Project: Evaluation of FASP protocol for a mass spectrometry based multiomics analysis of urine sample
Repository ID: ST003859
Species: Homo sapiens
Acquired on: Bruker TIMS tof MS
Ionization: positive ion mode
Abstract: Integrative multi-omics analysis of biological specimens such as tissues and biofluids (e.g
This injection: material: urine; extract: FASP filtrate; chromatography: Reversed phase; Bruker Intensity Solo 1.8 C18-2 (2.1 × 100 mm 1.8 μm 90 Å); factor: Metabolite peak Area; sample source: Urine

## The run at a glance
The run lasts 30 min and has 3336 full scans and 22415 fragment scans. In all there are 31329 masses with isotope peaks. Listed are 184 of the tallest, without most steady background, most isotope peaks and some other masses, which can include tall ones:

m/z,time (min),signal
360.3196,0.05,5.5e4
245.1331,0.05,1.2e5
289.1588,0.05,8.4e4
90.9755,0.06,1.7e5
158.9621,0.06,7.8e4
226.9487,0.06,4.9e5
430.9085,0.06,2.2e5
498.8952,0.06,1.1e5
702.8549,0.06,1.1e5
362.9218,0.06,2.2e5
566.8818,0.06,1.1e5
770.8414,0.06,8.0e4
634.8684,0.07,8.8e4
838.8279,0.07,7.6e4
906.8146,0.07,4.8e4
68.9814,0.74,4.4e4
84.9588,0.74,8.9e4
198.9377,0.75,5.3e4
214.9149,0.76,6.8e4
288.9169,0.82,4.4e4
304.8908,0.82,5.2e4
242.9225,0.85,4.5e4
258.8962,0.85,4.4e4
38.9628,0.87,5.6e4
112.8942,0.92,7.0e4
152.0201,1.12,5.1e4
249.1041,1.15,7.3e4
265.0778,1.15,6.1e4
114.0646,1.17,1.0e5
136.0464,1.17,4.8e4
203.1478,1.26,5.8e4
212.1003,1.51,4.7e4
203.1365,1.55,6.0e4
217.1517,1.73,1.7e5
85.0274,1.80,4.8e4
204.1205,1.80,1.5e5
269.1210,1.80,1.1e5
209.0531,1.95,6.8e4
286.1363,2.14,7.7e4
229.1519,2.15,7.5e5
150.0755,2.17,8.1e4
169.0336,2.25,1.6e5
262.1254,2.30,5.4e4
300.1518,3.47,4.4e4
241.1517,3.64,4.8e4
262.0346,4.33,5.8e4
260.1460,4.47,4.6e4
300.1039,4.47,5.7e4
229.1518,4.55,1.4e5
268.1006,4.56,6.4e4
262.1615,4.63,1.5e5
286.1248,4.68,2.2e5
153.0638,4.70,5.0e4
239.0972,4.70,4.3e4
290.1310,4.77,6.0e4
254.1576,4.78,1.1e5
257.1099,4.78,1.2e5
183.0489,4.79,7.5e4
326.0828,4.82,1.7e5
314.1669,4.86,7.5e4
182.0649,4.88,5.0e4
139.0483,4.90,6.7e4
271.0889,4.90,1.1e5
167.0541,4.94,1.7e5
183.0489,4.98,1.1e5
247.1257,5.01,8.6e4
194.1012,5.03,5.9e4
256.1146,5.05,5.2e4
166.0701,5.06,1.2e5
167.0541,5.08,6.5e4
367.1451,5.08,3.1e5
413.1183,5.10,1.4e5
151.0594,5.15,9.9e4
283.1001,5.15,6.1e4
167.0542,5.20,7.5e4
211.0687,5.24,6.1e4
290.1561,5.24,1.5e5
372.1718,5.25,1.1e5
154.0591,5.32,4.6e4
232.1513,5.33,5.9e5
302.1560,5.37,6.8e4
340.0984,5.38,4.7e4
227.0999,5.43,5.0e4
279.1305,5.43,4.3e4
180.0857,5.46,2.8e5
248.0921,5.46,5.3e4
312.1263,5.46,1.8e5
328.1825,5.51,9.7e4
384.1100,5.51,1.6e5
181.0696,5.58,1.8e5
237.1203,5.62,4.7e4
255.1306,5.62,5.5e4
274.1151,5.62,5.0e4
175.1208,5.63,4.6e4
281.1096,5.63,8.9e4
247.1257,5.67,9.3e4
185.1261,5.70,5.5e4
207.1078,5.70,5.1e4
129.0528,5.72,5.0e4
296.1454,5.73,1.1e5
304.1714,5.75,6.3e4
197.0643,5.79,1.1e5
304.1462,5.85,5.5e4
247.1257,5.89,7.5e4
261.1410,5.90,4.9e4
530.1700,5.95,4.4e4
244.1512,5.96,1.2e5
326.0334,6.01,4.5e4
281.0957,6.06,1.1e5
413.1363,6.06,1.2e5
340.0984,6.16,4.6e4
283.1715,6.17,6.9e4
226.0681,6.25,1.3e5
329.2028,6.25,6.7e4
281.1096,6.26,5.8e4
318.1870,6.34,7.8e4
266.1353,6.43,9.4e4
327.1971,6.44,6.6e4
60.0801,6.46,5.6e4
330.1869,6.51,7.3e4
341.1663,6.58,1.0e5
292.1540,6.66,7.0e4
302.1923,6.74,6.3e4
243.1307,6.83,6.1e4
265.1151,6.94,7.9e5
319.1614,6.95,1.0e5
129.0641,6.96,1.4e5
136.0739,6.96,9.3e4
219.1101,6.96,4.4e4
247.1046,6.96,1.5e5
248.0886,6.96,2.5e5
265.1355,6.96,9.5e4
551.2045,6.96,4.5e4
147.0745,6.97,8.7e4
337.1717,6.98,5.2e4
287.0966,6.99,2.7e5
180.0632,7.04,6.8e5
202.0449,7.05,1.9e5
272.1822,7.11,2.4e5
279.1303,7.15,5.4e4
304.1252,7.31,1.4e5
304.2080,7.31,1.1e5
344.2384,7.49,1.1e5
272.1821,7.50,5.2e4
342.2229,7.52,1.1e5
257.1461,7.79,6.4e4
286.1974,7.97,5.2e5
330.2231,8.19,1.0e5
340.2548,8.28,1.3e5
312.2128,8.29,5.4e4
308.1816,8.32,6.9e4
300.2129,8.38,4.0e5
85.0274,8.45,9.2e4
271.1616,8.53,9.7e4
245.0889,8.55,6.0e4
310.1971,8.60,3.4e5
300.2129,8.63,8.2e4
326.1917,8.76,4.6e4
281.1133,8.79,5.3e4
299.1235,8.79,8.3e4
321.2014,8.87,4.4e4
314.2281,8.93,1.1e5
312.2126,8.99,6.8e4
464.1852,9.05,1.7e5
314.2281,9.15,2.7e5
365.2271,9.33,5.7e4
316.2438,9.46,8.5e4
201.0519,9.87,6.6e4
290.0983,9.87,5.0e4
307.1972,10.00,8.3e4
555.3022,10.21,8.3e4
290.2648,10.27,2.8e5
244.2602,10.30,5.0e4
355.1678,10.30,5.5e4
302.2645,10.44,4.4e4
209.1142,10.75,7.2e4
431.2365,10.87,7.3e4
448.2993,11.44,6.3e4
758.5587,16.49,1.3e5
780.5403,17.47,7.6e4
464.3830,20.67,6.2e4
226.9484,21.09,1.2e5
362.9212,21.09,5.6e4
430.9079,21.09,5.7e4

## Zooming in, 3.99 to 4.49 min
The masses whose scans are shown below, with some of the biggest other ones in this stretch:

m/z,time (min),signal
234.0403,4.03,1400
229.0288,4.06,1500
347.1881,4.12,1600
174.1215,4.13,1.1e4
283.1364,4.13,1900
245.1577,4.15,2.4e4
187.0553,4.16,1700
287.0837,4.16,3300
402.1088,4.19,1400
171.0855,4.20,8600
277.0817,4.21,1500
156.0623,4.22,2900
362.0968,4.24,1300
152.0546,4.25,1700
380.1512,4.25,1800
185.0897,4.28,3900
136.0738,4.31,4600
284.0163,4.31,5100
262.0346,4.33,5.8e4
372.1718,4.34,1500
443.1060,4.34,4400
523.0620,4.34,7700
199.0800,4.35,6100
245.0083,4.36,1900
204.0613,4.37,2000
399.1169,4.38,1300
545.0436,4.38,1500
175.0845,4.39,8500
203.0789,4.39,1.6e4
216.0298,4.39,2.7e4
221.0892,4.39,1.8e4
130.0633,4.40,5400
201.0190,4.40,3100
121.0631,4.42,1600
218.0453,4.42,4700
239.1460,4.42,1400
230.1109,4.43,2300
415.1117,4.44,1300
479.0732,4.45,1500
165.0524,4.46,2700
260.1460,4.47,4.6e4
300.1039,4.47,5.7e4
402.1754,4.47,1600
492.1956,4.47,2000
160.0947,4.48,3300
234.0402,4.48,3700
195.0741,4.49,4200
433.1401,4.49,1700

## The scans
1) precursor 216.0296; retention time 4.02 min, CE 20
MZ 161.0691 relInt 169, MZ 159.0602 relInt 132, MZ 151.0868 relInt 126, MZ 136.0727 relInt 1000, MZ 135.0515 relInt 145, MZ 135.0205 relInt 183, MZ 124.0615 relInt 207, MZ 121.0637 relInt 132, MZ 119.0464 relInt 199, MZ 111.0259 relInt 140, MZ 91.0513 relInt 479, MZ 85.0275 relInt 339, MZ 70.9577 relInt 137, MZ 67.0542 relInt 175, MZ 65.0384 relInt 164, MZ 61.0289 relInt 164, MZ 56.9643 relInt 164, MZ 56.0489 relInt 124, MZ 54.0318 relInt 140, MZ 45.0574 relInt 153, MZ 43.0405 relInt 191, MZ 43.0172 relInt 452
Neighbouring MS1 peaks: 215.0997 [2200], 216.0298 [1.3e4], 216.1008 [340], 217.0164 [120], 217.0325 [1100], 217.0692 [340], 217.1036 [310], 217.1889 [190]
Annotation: Mass differences fit SO3 to 136.0727. Small ions: 61.0289 C2H5O2+, 56.0489 C3H6N+, 54.0318 C3H4N+, 43.0172 C2H3O+. Formula: undetermined. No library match.

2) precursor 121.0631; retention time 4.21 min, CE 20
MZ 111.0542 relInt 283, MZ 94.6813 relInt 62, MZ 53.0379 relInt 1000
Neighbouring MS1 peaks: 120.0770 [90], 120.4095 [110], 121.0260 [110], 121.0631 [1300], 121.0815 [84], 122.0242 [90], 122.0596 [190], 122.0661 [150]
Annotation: Tentative composition C8H9O+. A better scan would help confirm this. Estimated probability 0.84.
Fragment ions: 53.0379: C4H5+

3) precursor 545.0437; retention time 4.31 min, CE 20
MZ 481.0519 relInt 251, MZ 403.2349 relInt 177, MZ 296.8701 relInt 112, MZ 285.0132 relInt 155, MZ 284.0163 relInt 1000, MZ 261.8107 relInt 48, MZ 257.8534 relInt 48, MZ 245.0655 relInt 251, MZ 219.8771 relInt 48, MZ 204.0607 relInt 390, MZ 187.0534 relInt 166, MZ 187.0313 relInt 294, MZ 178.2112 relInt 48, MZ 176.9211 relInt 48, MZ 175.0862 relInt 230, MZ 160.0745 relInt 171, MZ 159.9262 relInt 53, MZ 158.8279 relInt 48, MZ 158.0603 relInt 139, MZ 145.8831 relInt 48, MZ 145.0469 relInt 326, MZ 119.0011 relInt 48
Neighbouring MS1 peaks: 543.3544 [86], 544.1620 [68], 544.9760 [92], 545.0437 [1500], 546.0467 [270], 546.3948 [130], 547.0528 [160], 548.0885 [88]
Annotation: The ion is C18H22N2NaO12S2+. This ion alone may not settle the call. Estimated probability 0.90.
Fragment ions: 160.0745: C10H10NO+; 175.0862: C10H11N2O+; 204.0607: C9H11NNaO3+

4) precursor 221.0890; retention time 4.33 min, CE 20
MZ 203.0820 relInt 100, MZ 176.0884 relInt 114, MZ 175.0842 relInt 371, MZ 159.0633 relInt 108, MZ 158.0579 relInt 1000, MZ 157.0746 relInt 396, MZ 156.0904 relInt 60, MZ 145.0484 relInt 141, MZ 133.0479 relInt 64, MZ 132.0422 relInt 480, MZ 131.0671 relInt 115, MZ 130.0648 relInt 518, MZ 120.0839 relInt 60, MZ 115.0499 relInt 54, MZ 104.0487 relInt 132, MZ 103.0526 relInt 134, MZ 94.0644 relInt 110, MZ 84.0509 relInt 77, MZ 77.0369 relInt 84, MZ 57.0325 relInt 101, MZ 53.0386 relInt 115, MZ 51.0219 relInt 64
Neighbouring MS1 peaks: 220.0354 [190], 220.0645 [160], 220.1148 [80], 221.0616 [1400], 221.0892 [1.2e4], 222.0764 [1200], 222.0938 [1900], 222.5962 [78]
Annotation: Likely formula C11H12N2O3 ([M+H]+, ion C11H13N2O3+). Estimated probability 0.96.
Possible structures for C11H12N2O3 [M+H]+ (probability): Oxindolylalanine, NC(CC1C(=O)Nc2ccccc21)C(=O)O (39%); 2-amino-3-(3-hydroxyindol-3-yl)propanoic acid, NC(CC1(O)C=Nc2ccccc21)C(=O)O (5%); 2-(3-amino-2-oxo-3,4-dihydro-1H-quinolin-4-yl)acetic acid, NC1C(=O)Nc2ccccc2C1CC(=O)O (4%); NC1CC2(O)C(O)c3ccccc3N2C1=O (in silico) (3%); none of these (49%)
Fragment ions: 51.0219: C4H3+; 53.0386: C4H5+; 57.0325: C3H5O+; 77.0369: C6H5+; 94.0644: C6H8N+; 103.0526: C8H7+; 104.0487: C7H6N+; 115.0499: C4H7N2O2+; 130.0648: C9H8N+; 132.0422: C8H6NO+; 157.0746: C10H9N2+; 158.0579: C10H8NO+; 175.0842: C10H11N2O+; 203.0820: C11H11N2O2+

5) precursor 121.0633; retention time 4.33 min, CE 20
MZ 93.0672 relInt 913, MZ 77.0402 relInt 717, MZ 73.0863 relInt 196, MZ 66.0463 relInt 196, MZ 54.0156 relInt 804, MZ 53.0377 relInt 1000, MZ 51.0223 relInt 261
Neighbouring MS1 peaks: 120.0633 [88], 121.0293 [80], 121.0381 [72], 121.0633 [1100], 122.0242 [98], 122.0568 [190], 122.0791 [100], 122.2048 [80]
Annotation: Tentative composition C8H9O+.

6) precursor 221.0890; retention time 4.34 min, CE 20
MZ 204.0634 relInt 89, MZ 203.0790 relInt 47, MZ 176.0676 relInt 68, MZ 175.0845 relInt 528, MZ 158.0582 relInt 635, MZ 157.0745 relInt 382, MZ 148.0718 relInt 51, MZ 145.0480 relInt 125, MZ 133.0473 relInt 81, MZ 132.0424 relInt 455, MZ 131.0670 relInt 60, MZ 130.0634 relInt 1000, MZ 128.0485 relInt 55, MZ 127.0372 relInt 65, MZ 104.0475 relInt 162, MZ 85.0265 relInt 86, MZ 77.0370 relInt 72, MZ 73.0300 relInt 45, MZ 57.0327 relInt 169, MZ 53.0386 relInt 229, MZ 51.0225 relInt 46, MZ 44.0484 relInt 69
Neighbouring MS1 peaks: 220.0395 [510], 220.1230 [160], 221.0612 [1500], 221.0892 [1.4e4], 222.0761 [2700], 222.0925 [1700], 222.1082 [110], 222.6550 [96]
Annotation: Likely formula C11H12N2O3 ([M+H]+, ion C11H13N2O3+). Estimated probability 0.96.
Possible structures for C11H12N2O3 [M+H]+ (probability): Oxindolylalanine, NC(CC1C(=O)Nc2ccccc21)C(=O)O (39%); 2-amino-3-(3-hydroxyindol-3-yl)propanoic acid, NC(CC1(O)C=Nc2ccccc21)C(=O)O (5%); 2-(3-amino-2-oxo-3,4-dihydro-1H-quinolin-4-yl)acetic acid, NC1C(=O)Nc2ccccc2C1CC(=O)O (4%); NC1CC2(O)C(O)c3ccccc3N2C1=O (in silico) (3%); none of these (49%)
Fragment ions: 44.0484: C2H6N+; 51.0225: C4H3+; 53.0386: C4H5+; 57.0327: C3H5O+; 77.0370: C6H5+; 85.0265: C4H5O2+; 104.0475: C7H6N+; 127.0372: C6H7O3+; 128.0485: C9H6N+; 130.0634: C9H8N+; 132.0424: C8H6NO+; 157.0745: C10H9N2+; 158.0582: C10H8NO+; 175.0845: C10H11N2O+; 203.0790: C11H11N2O2+; 204.0634: C11H10NO3+

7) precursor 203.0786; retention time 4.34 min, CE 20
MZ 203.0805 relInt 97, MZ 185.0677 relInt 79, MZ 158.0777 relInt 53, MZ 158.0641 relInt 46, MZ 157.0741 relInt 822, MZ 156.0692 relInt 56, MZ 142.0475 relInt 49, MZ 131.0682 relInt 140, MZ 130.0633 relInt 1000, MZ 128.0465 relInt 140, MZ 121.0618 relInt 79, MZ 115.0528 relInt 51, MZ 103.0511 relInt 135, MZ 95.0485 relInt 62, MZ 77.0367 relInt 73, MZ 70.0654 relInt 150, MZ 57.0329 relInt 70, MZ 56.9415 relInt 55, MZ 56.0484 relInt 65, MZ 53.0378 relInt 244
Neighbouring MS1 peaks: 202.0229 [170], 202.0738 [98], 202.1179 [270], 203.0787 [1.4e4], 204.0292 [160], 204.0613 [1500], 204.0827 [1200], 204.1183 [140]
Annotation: Elutes with scan 4, and together they fit one molecule, C11H12N2O3, as [M+H]+ there and [M+H-H2O]+ here. The ion is then C11H11N2O2+.
Fragment ions: 77.0367: C6H5+; 95.0485: C6H7O+; 103.0511: C3H7N2O2+; 115.0528: C9H7+; 130.0633: C9H8N+; 157.0741: C10H9N2+; 203.0805: C11H11N2O2+ precursor

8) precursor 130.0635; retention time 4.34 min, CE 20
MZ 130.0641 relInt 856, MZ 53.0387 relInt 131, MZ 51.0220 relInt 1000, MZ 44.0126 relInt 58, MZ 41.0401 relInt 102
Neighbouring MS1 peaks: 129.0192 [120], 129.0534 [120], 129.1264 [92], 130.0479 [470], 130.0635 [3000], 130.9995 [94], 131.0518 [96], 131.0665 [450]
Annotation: The ion is C9H8N+. Estimated probability 0.99.
Fragment ions: 41.0401: C3H5+; 51.0220: C4H3+; 53.0387: C4H5+; 130.0641: C9H8N+ precursor

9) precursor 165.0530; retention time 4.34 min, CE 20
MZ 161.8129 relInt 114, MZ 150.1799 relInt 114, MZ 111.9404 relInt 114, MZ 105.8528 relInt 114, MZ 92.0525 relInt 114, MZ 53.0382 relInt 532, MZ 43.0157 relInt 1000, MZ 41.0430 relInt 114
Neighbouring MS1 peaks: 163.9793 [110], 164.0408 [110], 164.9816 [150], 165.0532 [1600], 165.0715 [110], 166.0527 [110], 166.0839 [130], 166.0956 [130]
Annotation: The ion is C9H9O3+. A better scan would help confirm this. Estimated probability 0.95.
Fragment ions: 43.0157: C2H3O+; 53.0382: C4H5+

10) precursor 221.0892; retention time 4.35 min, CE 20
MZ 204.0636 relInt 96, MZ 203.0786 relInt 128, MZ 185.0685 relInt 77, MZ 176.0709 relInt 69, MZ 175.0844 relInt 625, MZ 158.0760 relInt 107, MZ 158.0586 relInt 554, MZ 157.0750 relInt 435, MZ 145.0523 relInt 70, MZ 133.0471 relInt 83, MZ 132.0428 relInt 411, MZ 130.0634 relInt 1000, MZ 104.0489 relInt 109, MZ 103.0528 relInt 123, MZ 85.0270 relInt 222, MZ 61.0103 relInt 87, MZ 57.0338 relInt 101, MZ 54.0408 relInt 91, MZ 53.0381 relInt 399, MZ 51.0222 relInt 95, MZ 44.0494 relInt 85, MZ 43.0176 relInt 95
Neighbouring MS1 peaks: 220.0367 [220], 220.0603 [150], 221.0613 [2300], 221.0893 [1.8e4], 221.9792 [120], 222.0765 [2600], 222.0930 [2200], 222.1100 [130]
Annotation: The ion is C11H13N2O3+. Estimated probability 0.92.
Fragment ions: 43.0176: C2H3O+; 44.0494: C2H6N+; 51.0222: C4H3+; 53.0381: C4H5+; 57.0338: C3H5O+; 85.0270: C4H5O2+; 103.0528: C8H7+; 104.0489: C7H6N+; 130.0634: C9H8N+; 132.0428: C8H6NO+; 157.0750: C10H9N2+; 158.0586: C10H8NO+; 175.0844: C10H11N2O+; 176.0709: C10H10NO2+; 185.0685: C11H9N2O+; 203.0786: C11H11N2O2+; 204.0636: C11H10NO3+

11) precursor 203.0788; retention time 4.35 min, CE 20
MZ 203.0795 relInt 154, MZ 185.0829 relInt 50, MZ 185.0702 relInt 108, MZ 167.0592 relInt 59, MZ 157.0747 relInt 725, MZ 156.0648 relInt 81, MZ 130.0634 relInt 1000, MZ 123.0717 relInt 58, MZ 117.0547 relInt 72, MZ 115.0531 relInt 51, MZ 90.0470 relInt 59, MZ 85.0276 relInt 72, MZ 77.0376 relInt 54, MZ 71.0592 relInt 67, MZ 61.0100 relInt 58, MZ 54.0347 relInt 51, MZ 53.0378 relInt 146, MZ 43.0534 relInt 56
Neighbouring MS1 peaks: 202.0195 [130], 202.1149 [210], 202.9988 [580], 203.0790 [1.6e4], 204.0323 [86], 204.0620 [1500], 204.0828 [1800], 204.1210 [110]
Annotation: Appears at about the same time as scan 4, and together they fit one molecule, C11H12N2O3, as [M+H]+ there and [M+H-H2O]+ here. The ion is then C11H11N2O2+.
Fragment ions: 43.0534: C3H7+; 53.0378: C4H5+; 54.0347: C3H4N+; 71.0592: C3H7N2+; 77.0376: C6H5+; 85.0276: C4H5O2+; 115.0531: C9H7+; 130.0634: C9H8N+; 157.0747: C10H9N2+; 167.0592: C11H7N2+; 185.0702: C11H9N2O+; 203.0795: C11H11N2O2+ precursor

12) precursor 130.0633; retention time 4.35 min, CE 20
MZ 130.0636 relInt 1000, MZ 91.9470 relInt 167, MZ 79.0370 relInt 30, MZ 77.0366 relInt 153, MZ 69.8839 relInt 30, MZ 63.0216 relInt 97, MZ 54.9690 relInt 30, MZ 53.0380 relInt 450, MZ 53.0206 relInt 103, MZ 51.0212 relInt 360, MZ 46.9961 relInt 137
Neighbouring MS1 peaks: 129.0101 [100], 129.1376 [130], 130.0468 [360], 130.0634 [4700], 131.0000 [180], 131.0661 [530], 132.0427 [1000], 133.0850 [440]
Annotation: The ion is C9H8N+. A better scan would help confirm this. Estimated probability 0.98.
Fragment ions: 51.0212: C4H3+; 53.0380: C4H5+; 63.0216: C5H3+; 77.0366: C6H5+; 130.0636: C9H8N+ precursor

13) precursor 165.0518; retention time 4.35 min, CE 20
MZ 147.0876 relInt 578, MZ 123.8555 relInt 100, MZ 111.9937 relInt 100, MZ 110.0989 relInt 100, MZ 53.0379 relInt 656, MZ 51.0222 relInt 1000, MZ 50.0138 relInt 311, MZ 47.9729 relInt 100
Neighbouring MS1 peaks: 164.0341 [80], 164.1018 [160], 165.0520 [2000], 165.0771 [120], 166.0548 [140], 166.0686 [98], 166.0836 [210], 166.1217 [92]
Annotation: The ion is C9H9O3+. A better scan would help confirm this. Estimated probability 0.94.
Fragment ions: 51.0222: C4H3+; 53.0379: C4H5+

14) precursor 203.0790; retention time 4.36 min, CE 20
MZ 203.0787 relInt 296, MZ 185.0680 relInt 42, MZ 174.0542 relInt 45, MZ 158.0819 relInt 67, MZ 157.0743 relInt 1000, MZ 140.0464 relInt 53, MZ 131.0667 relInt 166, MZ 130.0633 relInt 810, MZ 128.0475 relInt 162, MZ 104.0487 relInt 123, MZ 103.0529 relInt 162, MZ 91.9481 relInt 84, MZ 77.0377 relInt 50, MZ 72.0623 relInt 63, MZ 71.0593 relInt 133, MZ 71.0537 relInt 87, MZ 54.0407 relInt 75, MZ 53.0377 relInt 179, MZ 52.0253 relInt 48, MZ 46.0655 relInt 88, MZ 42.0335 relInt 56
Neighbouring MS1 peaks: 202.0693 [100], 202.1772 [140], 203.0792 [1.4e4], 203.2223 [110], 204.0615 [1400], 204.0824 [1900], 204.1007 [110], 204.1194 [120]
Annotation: Elutes with scan 4, and together they fit one molecule, C11H12N2O3, as [M+H]+ there and [M+H-H2O]+ here. The ion is then C11H11N2O2+.
Possible structures for C11H10N2O2 [M+H]+ (probability): Imino-tryptophan, N=C(Cc1c[nH]c2ccccc12)C(=O)O (9%); 2-(1H-1,4-benzodiazepin-3-yl)acetic acid, O=C(O)CC1=CNc2ccccc2C=N1 (3%); none of these (88%)
Fragment ions: 42.0335: C2H4N+; 53.0377: C4H5+; 71.0593: C3H7N2+; 77.0377: C6H5+; 103.0529: C8H7+; 104.0487: C7H6N+; 128.0475: C9H6N+; 130.0633: C9H8N+; 157.0743: C10H9N2+; 174.0542: C10H8NO2+; 185.0680: C11H9N2O+; 203.0787: C11H11N2O2+ precursor

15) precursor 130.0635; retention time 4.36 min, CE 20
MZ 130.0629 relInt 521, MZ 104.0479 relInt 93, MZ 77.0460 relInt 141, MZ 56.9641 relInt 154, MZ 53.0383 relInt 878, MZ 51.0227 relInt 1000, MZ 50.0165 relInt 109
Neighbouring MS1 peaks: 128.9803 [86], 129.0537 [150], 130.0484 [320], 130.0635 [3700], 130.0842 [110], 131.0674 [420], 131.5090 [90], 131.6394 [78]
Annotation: The ion is C9H8N+. Estimated probability 1.00.
Fragment ions: 51.0227: C4H3+; 53.0383: C4H5+; 104.0479: C7H6N+; 130.0629: C9H8N+ precursor

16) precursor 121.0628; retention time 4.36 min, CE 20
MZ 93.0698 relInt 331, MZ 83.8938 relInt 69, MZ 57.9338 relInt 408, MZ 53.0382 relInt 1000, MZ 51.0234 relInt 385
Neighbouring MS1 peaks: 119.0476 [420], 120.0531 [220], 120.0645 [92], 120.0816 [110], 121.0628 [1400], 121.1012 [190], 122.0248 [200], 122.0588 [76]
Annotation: Tentative composition C8H9O+. Estimated probability 0.51.
Fragment ions: 51.0234: C4H3+; 53.0382: C4H5+; 93.0698: C7H9+

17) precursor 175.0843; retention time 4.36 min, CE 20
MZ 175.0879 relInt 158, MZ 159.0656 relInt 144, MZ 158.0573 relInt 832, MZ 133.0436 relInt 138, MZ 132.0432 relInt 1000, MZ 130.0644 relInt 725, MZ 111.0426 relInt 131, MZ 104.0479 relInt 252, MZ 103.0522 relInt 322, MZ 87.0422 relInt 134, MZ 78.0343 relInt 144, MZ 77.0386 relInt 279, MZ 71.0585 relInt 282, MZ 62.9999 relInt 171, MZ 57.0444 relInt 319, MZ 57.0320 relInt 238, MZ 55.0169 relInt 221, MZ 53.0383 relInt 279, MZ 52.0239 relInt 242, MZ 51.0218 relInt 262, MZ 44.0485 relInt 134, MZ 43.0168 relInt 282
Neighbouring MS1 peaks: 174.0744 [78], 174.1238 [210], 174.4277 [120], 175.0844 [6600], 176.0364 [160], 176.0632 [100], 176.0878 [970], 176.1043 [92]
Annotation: Appears at about the same time as scan 4, which has this ion among its fragments, so it may be a piece broken off in the ion source. Going by this scan only: Tentative composition C10H11N2O+. A better scan would help confirm this. Estimated probability 0.77.
Possible structures for C10H10N2O [M+H]+ (probability): 6-Phenyl-2,3,4,5-tetrahydropyridazin-3-one, O=C1CCC(c2ccccc2)=NN1 (12%); none of these (88%)
Fragment ions: 43.0168: C2H3O+; 44.0485: C2H6N+; 51.0218: C4H3+; 53.0383: C4H5+; 55.0169: C3H3O+; 57.0320: C3H5O+; 57.0444: C2H5N2+; 71.0585: C3H7N2+; 77.0386: C6H5+; 78.0343: C5H4N+; 103.0522: C8H7+; 104.0479: C7H6N+; 130.0644: C9H8N+; 132.0432: C8H6NO+

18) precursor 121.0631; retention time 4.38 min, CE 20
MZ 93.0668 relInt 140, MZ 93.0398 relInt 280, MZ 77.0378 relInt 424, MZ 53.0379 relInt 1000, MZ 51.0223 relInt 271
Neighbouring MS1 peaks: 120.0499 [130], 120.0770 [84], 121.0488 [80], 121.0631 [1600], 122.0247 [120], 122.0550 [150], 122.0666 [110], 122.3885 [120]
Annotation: Tentative composition C8H9O+. Estimated probability 0.61.
Fragment ions: 51.0223: C4H3+; 53.0379: C4H5+; 77.0378: C6H5+

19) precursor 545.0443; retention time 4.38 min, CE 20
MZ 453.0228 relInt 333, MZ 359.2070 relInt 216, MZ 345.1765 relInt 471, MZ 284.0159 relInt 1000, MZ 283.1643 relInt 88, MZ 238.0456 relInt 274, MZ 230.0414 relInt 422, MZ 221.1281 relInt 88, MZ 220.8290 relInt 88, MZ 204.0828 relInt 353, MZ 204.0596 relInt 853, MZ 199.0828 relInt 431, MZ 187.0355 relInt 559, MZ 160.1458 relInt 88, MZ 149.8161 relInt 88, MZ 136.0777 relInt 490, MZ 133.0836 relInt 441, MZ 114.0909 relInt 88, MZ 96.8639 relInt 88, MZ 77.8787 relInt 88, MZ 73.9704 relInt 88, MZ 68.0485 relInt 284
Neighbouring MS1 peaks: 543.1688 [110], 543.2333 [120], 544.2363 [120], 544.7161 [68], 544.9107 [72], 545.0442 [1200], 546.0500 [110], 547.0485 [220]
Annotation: Tentatively tyrosine O-sulfate, NC(Cc1ccc(OS(=O)(=O)O)cc1)C(=O)O (C9H11NO6S, [2M+Na]+). This ion alone may not settle the call. Estimated probability 0.65.
Fragment ions: 73.9704: CNOS+; 114.0909: C6H12NO+; 133.0836: C6H13O3+; 136.0777: C5H14NOS+; 199.0828: C10H12N2NaO+; 238.0456: C12H9NNaO3+

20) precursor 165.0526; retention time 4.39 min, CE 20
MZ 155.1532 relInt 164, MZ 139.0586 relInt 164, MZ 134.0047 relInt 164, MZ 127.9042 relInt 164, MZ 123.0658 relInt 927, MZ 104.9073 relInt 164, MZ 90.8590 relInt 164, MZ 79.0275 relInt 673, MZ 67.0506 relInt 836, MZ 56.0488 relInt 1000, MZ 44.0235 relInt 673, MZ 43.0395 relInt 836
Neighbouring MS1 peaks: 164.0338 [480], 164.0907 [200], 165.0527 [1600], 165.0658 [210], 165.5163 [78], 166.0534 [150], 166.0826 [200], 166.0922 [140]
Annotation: The ion is C9H9O3+. A better scan would help confirm this. Some main peaks are unassigned, so the spectrum may be mixed.

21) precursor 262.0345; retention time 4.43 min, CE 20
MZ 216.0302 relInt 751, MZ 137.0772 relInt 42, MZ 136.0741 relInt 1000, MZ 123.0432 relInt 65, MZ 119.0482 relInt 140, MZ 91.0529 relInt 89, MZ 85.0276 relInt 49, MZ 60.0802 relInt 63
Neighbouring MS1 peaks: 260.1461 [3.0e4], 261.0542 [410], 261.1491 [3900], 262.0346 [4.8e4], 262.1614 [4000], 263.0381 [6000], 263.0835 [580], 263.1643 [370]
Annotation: Elutes with scan 19, and together they fit one molecule, C9H11NO6S, as [2M+Na]+ there and [M+H]+ here. [M+H]+ of C9H11NO6S, probably tyrosine O-sulfate, NC(Cc1ccc(OS(=O)(=O)O)cc1)C(=O)O. Estimated probability 0.75. Class: Carboxylic acids and derivatives.
Possible structures for C9H11NO6S [M+H]+ (probability): tyrosine O-sulfate, NC(Cc1ccc(OS(=O)(=O)O)cc1)C(=O)O (75%); none of these (25%)
Fragment ions: 85.0276: C4H5O2+; 91.0529: C7H7+ benzyl/tropylium; 119.0482: C8H7O+; 123.0432: C7H7O2+; 136.0741: C8H10NO+ tyrosine immonium; 216.0302: C8H10NO4S+

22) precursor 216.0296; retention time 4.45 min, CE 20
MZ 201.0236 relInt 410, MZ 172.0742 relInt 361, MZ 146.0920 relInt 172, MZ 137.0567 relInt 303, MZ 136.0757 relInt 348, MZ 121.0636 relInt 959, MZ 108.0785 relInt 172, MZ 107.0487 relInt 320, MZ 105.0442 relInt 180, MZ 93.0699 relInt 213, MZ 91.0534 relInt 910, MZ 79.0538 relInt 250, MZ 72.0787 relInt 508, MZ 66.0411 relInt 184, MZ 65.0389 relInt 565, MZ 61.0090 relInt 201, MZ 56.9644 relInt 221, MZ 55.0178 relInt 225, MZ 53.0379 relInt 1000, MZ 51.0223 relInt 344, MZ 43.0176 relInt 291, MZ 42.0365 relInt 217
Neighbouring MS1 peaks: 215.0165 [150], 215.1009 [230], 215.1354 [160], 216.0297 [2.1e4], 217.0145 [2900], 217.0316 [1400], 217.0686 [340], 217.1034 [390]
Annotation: Elutes with scan 21, which has this ion among its fragments, so it may be a piece broken off in the ion source. Without that clue: Tentative formulas, best first: C8H10NO4S+ 0.57. If right, neutral C8H9NO4S, [M+H]+. Assuming C8H10NO4S+: fragments: 136.0757 C8H10NO+, 121.0636 C8H9O+, 108.0785 C7H10N+, 107.0487 C7H7O+, 93.0699 C7H9+, 91.0534 C7H7+, 79.0538 C6H7+, 65.0389 C5H5+, 61.0090 C2H5S+, 55.0178 C3H3O+, 53.0379 C4H5+, 51.0223 C4H3+, 43.0176 C2H3O+. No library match.

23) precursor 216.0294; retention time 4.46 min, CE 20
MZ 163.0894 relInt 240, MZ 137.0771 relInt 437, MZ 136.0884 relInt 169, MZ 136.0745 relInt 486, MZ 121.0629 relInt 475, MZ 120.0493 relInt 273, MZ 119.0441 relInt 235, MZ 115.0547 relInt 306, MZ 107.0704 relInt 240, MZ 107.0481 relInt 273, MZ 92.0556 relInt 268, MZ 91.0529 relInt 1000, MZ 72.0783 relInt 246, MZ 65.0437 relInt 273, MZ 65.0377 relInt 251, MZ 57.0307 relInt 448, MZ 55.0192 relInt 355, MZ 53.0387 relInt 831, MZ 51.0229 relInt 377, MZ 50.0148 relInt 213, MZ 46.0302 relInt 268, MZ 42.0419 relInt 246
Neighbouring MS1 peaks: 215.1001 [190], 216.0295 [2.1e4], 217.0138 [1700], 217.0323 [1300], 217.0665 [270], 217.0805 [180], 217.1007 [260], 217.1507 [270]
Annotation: Elutes with scan 21, whose fragments include this mass, so it may be a piece broken off in the ion source. Going by this scan only: Mass differences fit SO3 to 136.0745. Small ions: 55.0192 C3H3O+. Tentative formulas, best first: C8H10NO4S+ 0.16. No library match.

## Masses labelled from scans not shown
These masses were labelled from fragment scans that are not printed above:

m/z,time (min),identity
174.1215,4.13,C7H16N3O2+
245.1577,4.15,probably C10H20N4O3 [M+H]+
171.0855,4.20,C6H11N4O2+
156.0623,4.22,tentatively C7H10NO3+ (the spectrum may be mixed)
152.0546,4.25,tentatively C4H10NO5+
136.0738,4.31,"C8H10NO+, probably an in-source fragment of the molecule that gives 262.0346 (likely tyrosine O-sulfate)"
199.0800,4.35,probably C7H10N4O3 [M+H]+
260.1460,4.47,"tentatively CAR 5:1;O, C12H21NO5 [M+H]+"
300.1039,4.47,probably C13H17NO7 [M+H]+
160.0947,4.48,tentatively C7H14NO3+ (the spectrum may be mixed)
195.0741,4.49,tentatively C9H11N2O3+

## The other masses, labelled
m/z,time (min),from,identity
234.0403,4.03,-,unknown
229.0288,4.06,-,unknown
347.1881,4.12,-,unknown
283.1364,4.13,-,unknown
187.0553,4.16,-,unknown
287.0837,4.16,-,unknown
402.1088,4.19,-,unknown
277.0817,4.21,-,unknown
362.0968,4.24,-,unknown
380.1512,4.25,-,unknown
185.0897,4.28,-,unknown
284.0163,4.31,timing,probably [M+Na]+ of the molecule that gives 262.0346 (likely tyrosine O-sulfate)
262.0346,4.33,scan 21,"likely tyrosine O-sulfate, C9H11NO6S [M+H]+"
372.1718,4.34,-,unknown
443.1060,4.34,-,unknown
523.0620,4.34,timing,probably [2M+H]+ of the molecule that gives 262.0346 (likely tyrosine O-sulfate)
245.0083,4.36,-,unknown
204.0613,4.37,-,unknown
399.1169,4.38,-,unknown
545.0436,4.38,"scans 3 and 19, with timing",probably [2M+Na]+ of the molecule that gives 262.0346 (likely tyrosine O-sulfate)
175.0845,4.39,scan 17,tentatively C10H11N2O+
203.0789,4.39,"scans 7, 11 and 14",probably C11H10N2O2 [M+H]+
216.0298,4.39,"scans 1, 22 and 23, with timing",probably an in-source fragment of the molecule that gives 262.0346 (likely tyrosine O-sulfate)
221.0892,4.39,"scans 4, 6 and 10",probably C11H12N2O3 [M+H]+
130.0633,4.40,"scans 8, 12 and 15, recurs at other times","C9H8N+ (perhaps background, or a peak's tail)"
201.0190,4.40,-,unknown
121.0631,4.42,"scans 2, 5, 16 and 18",tentatively C8H9O+
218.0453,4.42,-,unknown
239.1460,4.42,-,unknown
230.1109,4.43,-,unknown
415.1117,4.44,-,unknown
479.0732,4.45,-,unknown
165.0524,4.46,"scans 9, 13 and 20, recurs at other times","probably C9H9O3+ (perhaps background, or a peak's tail)"
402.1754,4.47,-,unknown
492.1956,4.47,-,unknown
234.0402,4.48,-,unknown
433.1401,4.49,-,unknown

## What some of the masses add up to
- At 4.33 min, 6 masses probably come from one molecule, likely tyrosine O-sulfate (C9H11NO6S): 262.0346 [M+H]+, 284.0163 [M+Na]+, 523.0620 [2M+H]+, 545.0436 [2M+Na]+, 136.0738 fragment and 216.0298 fragment.